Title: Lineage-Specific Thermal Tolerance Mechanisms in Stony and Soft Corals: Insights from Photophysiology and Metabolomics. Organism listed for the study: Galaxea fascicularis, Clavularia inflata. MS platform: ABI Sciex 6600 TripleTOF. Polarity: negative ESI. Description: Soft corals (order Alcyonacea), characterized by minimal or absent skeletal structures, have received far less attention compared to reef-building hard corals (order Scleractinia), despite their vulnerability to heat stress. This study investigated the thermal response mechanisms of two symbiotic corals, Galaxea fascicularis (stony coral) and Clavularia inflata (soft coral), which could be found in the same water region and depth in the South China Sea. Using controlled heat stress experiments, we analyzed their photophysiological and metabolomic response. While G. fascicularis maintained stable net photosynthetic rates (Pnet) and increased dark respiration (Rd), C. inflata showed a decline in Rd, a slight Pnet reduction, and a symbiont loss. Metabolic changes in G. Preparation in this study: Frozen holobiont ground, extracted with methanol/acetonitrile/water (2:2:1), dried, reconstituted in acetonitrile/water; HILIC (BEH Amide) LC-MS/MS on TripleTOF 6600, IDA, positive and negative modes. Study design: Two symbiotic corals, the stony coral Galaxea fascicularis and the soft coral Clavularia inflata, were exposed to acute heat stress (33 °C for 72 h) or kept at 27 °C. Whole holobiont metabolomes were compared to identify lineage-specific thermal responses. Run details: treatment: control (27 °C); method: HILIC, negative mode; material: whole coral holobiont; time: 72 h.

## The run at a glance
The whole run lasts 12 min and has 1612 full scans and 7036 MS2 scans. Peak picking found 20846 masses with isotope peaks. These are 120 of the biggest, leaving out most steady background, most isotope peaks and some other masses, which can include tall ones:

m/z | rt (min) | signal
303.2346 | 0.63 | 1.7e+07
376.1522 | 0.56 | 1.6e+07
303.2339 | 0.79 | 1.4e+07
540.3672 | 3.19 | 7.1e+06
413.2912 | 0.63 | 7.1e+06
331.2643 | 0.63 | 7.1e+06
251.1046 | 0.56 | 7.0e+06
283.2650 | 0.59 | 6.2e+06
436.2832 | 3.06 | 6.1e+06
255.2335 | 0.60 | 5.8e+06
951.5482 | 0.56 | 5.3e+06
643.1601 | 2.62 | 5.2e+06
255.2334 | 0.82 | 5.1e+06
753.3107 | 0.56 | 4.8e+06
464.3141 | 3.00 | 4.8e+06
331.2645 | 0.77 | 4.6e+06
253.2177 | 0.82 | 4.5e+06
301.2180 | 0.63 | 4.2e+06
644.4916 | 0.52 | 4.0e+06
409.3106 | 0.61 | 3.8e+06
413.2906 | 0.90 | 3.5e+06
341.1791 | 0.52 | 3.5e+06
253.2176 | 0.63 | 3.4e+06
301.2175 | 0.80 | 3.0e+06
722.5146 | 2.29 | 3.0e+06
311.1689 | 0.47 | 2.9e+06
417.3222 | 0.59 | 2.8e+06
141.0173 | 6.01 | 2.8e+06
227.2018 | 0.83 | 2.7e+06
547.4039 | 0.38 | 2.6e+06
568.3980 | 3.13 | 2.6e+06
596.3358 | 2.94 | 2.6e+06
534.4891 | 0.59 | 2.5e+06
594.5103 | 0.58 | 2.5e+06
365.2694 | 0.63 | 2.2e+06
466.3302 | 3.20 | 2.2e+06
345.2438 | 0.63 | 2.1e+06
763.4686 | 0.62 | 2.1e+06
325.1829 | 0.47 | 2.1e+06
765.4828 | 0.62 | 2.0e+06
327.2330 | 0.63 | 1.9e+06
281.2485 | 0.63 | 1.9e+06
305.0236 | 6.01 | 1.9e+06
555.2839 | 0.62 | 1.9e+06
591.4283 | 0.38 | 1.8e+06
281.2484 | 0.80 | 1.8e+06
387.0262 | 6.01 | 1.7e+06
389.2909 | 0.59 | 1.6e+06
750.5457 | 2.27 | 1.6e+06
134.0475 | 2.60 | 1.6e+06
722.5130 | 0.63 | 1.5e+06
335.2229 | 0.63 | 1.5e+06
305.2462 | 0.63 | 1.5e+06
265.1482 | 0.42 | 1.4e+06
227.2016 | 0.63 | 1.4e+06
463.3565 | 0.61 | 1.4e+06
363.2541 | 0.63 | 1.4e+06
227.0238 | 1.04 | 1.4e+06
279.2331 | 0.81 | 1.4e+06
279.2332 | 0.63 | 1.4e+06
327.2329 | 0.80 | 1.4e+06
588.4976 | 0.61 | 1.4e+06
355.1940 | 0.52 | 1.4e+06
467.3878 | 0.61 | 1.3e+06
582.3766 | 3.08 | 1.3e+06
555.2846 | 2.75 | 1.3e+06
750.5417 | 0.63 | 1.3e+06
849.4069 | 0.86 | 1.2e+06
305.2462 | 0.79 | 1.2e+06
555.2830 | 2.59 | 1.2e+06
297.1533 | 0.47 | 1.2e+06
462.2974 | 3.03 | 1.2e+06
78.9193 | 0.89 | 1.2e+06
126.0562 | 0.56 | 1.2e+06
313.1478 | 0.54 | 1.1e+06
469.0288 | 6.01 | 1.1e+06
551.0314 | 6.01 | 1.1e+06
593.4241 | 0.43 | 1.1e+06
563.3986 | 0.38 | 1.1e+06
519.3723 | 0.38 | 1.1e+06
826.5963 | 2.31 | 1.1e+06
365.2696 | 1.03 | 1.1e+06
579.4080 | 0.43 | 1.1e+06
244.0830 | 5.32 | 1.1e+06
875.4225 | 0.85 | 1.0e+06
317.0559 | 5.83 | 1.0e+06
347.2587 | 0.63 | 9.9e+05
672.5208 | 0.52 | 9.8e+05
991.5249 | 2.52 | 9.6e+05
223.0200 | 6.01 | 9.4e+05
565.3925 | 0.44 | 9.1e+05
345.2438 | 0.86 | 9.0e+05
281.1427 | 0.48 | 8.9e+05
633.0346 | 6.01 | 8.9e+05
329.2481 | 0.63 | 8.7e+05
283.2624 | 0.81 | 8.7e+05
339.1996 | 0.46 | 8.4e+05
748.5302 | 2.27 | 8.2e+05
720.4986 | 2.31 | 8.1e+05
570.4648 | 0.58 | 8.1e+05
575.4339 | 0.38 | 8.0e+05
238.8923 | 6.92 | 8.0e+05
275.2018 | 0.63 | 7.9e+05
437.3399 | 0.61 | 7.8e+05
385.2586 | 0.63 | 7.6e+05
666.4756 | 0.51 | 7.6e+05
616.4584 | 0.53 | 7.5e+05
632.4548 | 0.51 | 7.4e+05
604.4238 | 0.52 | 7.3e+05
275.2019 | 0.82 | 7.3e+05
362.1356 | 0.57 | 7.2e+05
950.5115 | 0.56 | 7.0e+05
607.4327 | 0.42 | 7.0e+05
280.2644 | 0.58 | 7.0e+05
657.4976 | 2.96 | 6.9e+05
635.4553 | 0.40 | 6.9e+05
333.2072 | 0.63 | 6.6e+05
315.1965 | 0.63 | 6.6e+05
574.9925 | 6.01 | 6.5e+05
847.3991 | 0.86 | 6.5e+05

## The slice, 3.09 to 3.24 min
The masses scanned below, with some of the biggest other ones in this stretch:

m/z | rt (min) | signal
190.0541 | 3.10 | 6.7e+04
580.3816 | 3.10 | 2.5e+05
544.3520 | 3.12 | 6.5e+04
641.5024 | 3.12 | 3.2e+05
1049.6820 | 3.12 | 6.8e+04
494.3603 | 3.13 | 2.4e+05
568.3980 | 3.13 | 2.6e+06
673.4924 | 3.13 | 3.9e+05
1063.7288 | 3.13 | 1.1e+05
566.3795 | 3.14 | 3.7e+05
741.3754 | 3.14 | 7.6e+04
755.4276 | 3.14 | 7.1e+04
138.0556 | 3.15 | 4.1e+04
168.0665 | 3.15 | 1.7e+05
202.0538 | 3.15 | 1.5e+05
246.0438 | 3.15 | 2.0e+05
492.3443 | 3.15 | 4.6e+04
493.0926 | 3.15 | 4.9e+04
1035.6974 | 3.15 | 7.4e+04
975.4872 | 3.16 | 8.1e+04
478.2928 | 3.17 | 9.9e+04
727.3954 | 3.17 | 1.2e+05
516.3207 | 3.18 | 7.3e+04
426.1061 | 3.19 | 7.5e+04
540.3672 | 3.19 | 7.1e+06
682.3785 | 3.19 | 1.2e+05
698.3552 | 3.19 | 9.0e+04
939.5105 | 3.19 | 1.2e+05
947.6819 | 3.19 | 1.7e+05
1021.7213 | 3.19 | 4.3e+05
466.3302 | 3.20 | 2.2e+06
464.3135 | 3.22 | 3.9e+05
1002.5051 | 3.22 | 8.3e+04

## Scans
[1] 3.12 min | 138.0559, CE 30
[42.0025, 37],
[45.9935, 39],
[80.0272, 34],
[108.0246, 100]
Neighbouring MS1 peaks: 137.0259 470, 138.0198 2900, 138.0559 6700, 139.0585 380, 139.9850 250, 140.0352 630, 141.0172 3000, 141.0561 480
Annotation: Ion formula C7H8NO2-; adduct and structure open. A better scan would help confirm this. Some main peaks are unassigned, so the spectrum may be mixed.

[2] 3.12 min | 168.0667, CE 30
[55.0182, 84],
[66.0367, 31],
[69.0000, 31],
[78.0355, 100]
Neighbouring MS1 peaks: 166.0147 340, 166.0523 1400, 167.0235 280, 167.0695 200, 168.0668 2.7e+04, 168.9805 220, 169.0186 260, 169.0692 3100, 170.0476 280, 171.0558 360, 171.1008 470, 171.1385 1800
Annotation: C8H10NO3-; most likely C8H11NO3 as [M-H]-. No structure assigned.
Possible structures for C8H11NO3 [M-H]- (probability): 1-(2-hydroxyethyl)-2H-pyridine-5-carboxylic acid, O=C(O)C1=CN(CCO)CC=C1 (0.37); CCOC(=O)C(C#N)=C(C)CO (in silico) (0.05); something else (0.58)
Fragment ions: m/z 55.0182 C3H3O- loss of C5H7NO2; m/z 78.0355 C5H4N- loss of C3H6O3

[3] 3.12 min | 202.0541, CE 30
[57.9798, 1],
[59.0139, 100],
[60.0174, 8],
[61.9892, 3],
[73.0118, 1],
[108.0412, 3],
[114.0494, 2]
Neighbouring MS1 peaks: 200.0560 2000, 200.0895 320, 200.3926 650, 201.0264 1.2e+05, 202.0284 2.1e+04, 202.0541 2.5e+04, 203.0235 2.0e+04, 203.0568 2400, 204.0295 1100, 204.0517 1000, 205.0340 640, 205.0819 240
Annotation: Formula only (level 4): ion C8H12NO3S-; adduct uncertain.
Fragment ions: m/z 59.0139 C2H3O2- loss of C6H9NOS

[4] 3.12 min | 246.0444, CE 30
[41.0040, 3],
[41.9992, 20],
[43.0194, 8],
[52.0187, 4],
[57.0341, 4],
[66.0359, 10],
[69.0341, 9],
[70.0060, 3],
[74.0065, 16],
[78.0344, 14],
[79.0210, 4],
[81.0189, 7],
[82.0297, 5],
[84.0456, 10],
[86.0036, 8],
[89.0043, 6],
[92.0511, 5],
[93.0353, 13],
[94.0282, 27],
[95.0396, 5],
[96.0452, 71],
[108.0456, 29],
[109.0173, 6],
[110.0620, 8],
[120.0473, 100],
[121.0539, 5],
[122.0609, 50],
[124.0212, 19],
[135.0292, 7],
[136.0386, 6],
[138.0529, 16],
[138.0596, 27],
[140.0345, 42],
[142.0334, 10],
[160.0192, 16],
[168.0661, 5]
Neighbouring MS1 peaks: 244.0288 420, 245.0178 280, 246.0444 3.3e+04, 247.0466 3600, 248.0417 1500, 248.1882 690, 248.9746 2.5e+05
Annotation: C9H12NO5S-; most likely C9H13NO5S as [M-H]-. No structure assigned.
Fragment ions: m/z 41.9992 CNO-; m/z 43.0194 C2H3O-; m/z 52.0187 C3H2N- loss of C6H10O5S; m/z 57.0341 C3H5O- loss of C6H7NO4S; m/z 66.0359 C4H4N- loss of C5H8O5S; m/z 69.0341 C4H5O- loss of C5H7NO4S; m/z 74.0065 C2H4NS- loss of C7H8O5; m/z 78.0344 C5H4N- loss of C4H8O5S; m/z 82.0297 C4H4NO- loss of C5H8O4S; m/z 84.0456 C4H6NO- loss of C5H6O4S; m/z 92.0511 C6H6N- loss of C3H6O5S; m/z 93.0353 C6H5O- loss of C3H7NO4S; m/z 96.0452 C5H6NO- loss of C4H6O4S; m/z 108.0456 C6H6NO- loss of C3H6O4S; m/z 110.0620 C6H8NO- loss of C3H4O4S; m/z 122.0609 C7H8NO- loss of C2H4O4S; m/z 135.0292 C4H7O5- loss of C5H5NS; m/z 140.0345 C6H6NO3- loss of C3H6O2S; m/z 142.0334 C6H8NOS- loss of C3H4O4; m/z 168.0661 C8H10NO3- loss of CH2O2S

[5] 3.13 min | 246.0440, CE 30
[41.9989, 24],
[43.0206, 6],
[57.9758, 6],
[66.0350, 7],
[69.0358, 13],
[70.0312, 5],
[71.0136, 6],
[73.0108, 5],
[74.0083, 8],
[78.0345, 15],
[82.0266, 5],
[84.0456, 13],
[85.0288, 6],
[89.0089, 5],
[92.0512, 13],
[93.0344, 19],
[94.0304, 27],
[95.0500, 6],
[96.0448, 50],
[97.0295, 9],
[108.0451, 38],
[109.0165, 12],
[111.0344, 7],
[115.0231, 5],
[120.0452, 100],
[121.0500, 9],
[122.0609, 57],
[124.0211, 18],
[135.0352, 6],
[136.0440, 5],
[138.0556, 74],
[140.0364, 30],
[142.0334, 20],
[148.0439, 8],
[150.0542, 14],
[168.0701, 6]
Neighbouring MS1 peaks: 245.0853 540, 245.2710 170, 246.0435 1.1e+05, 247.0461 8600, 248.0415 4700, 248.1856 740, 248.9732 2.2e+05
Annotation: Ion formula C9H12NO5S-; adduct and structure open.
Fragment ions: m/z 41.9989 CNO-; m/z 57.9758 CNS- loss of C8H12O5; m/z 66.0350 C4H4N- loss of C5H8O5S; m/z 71.0136 C3H3O2- loss of C6H9NO3S; m/z 73.0108 C3H5S- loss of C6H7NO5; m/z 78.0345 C5H4N- loss of C4H8O5S; m/z 84.0456 C4H6NO- loss of C5H6O4S; m/z 85.0288 C4H5O2- loss of C5H7NO3S; m/z 92.0512 C6H6N- loss of C3H6O5S; m/z 93.0344 C6H5O- loss of C3H7NO4S; m/z 94.0304 C5H4NO- loss of C4H8O4S; m/z 95.0500 C6H7O- loss of C3H5NO4S; m/z 96.0448 C5H6NO- loss of C4H6O4S; m/z 97.0295 C5H5O2- loss of C4H7NO3S; m/z 108.0451 C6H6NO- loss of C3H6O4S; m/z 109.0165 C5H3NO2-•; m/z 115.0231 C5H7OS- loss of C4H5NO4; m/z 120.0452 C7H6NO- loss of C2H6O4S; m/z 122.0609 C7H8NO- loss of C2H4O4S; m/z 138.0556 C7H8NO2- loss of C2H4O3S; m/z 142.0334 C6H8NOS- loss of C3H4O4; m/z 148.0439 C5H10NO2S- loss of C4H2O3

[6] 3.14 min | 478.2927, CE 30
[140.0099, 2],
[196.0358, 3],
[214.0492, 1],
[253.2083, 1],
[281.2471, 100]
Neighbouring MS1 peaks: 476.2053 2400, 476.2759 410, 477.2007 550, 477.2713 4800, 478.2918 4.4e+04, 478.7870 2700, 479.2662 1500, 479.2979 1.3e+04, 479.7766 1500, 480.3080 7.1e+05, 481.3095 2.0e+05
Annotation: Fragments are those of a lysophosphatidylethanolamine. Mass fits LPE 18:1, C23H46NO7P, as [M-H]-. The chain is known only by its carbons and double bonds.
Fragment ions: m/z 281.2471 C18H33O2- loss of C5H12NO5P

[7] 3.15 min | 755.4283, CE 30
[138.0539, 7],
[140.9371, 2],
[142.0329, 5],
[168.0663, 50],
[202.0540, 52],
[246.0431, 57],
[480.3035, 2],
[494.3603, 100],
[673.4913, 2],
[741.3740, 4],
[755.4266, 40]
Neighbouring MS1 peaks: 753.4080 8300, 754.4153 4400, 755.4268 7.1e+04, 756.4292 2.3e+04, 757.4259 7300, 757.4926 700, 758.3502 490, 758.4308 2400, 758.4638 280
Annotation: Candidate ion formulas, none certain: C45H59N2O8- 0.11.

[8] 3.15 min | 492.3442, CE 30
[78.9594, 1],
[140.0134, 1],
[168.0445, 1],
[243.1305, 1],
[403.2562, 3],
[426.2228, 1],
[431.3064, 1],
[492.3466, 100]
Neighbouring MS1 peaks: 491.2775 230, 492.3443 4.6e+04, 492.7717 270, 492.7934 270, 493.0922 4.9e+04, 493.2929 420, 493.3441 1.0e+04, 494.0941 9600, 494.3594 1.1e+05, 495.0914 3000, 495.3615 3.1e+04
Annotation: Ion formula probably C25H51NO6P-. A better scan would help confirm this.

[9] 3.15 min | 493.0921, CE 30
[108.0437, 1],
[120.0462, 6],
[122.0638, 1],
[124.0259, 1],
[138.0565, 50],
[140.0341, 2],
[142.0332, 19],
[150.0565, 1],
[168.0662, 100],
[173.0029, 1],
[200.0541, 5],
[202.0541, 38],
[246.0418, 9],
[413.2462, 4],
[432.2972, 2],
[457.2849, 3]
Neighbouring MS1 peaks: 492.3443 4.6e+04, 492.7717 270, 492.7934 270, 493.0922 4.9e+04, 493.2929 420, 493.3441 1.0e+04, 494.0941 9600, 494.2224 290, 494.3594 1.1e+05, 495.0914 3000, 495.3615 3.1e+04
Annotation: Ion formula probably C18H25N2O10S2-.
Fragment ions: m/z 120.0462 C7H6NO-; m/z 138.0565 C7H8NO2-; m/z 142.0332 C6H8NOS-; m/z 168.0662 C8H10NO3-; m/z 200.0541 C12H10NS-; m/z 202.0541 C8H12NO3S-

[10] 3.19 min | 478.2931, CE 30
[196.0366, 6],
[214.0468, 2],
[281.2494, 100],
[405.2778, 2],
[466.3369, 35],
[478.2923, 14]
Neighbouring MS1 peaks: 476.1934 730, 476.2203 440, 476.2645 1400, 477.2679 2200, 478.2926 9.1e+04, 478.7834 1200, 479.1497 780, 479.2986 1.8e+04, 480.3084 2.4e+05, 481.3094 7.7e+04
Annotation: Lipid: LPE 18:1 (C23H46NO7P, [M-H]-). Double-bond position and branching are not determined.
Fragment ions: m/z 281.2494 C18H33O2- loss of C5H12NO5P; m/z 478.2923 C23H45NO7P- precursor

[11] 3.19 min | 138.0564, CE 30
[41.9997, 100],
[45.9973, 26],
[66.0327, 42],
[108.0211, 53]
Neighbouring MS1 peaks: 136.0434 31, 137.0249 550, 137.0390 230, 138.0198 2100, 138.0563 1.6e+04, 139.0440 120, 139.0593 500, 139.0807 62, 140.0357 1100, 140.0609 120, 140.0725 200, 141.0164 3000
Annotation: Elutes with scan 5, whose fragments include this mass, so it may be a piece formed before the scan. Without that clue: Ion formula C7H8NO2-; adduct and structure open. A better scan would help confirm this.

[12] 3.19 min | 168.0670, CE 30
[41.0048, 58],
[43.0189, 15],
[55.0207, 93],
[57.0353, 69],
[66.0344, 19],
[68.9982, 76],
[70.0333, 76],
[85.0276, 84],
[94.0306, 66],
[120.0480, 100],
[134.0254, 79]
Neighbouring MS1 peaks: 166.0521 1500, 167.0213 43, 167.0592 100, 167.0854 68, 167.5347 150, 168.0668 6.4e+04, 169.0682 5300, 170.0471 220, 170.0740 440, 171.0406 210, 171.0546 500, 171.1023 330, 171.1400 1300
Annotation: Ion formula probably C8H10NO3-. Some main peaks are unassigned, so the spectrum may be mixed.

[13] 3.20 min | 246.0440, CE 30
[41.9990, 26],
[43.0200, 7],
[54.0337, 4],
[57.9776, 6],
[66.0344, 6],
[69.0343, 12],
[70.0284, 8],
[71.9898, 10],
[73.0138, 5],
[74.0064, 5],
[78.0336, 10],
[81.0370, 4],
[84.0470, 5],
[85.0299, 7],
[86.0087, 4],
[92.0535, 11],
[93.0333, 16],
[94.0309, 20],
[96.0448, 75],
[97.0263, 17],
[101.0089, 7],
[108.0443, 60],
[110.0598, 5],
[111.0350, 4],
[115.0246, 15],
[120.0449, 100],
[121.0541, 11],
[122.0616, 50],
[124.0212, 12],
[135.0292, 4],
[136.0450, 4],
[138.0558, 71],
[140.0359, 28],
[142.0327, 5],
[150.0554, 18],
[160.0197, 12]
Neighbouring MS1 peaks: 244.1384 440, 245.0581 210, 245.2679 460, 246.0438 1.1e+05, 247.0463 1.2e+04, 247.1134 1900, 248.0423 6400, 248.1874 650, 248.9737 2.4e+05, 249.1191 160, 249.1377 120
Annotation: C9H12NO5S-; most likely C9H13NO5S as [M-H]-. No structure assigned.
Fragment ions: m/z 41.9990 CNO-; m/z 66.0344 C4H4N- loss of C5H8O5S; m/z 69.0343 C4H5O- loss of C5H7NO4S; m/z 74.0064 C2H4NS- loss of C7H8O5; m/z 85.0299 C4H5O2- loss of C5H7NO3S; m/z 96.0448 C5H6NO- loss of C4H6O4S; m/z 120.0449 C7H6NO- loss of C2H6O4S; m/z 121.0541 C7H7NO-•; m/z 122.0616 C7H8NO- loss of C2H4O4S; m/z 135.0292 C4H7O5- loss of C5H5NS; m/z 138.0558 C7H8NO2- loss of C2H4O3S; m/z 140.0359 C6H6NO3- loss of C3H6O2S; m/z 142.0327 C6H8NOS- loss of C3H4O4; m/z 150.0554 C8H8NO2- loss of CH4O3S

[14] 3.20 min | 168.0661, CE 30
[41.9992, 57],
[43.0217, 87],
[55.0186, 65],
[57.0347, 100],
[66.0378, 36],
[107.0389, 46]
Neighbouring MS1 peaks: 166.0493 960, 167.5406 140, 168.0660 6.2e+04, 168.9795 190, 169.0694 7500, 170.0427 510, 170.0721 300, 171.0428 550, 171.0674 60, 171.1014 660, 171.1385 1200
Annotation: Ion formula probably C8H10NO3-.
Possible structures for C8H11NO3 [M-H]- (probability): CCC1OC12C=NC(C(=O)O)C2 (in silico) (0.07); 3-cyclopropyl-5-methyl-4H-1,2-oxazole-5-carboxylic acid, CC1(C(=O)O)CC(C2CC2)=NO1 (0.04); something else (0.89)
Fragment ions: m/z 41.9992 CNO- loss of C7H10O2; m/z 55.0186 C3H3O- loss of C5H7NO2; m/z 57.0347 C3H5O- loss of C5H5NO2

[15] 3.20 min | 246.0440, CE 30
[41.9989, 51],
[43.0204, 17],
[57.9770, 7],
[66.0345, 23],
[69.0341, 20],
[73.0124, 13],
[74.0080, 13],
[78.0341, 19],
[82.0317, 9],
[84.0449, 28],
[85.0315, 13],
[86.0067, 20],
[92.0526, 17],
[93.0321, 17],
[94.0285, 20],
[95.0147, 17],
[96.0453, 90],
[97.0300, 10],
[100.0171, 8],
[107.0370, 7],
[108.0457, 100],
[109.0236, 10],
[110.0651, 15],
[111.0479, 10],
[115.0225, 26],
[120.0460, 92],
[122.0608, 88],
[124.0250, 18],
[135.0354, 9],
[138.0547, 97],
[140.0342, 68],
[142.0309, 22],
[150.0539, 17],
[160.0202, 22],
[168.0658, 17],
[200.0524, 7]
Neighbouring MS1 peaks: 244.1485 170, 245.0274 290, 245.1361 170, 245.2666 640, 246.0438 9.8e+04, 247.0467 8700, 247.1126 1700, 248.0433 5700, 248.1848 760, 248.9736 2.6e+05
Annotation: C9H12NO5S-; most likely C9H13NO5S as [M-H]-. No structure assigned.
Fragment ions: m/z 41.9989 CNO-; m/z 66.0345 C4H4N- loss of C5H8O5S; m/z 69.0341 C4H5O- loss of C5H7NO4S; m/z 73.0124 C3H5S- loss of C6H7NO5; m/z 78.0341 C5H4N- loss of C4H8O5S; m/z 84.0449 C4H6NO- loss of C5H6O4S; m/z 86.0067 C3H4NS- loss of C6H8O5; m/z 95.0147 C5H3O2- loss of C4H9NO3S; m/z 96.0453 C5H6NO- loss of C4H6O4S; m/z 97.0300 C5H5O2- loss of C4H7NO3S; m/z 108.0457 C6H6NO- loss of C3H6O4S; m/z 115.0225 C5H7OS- loss of C4H5NO4; m/z 120.0460 C7H6NO- loss of C2H6O4S; m/z 122.0608 C7H8NO- loss of C2H4O4S; m/z 124.0250 C2H6NO5- loss of C7H6S; m/z 168.0658 C8H10NO3- loss of CH2O2S

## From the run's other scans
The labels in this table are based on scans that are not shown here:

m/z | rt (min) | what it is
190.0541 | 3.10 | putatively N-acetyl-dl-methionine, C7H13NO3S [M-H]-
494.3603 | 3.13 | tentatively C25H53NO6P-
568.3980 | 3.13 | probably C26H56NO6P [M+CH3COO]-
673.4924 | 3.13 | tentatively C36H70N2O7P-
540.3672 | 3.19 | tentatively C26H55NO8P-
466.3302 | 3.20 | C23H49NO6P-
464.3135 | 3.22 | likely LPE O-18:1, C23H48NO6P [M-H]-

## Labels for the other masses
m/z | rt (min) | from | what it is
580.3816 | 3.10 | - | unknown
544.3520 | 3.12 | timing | probably [M+Cl]- of the molecule that gives 568.3980 (C26H56NO6P)
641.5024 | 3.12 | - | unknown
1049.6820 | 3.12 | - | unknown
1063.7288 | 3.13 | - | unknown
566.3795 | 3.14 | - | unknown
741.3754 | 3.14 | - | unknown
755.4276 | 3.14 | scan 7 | unknown
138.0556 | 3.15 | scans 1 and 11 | probably C7H8NO2- (the spectrum may be mixed)
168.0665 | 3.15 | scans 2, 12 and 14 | probably C8H11NO3 [M-H]-
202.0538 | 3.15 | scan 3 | C8H12NO3S-
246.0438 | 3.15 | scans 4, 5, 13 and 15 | probably C9H13NO5S [M-H]-
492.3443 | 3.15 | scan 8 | tentatively C25H51NO6P-
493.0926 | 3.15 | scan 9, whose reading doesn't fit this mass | unknown
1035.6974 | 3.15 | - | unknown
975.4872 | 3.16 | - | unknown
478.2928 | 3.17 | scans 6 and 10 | LPE 18:1, C23H46NO7P [M-H]-
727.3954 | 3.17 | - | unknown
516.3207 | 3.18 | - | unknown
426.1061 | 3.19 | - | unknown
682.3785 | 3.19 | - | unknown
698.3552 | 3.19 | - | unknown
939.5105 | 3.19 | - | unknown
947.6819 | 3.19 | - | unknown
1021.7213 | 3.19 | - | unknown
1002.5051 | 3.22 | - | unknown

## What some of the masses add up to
- At 3.13 min, 2 masses probably come from one molecule, C26H56NO6P: 568.3980 [M+CH3COO]- and 544.3520 [M+Cl]-.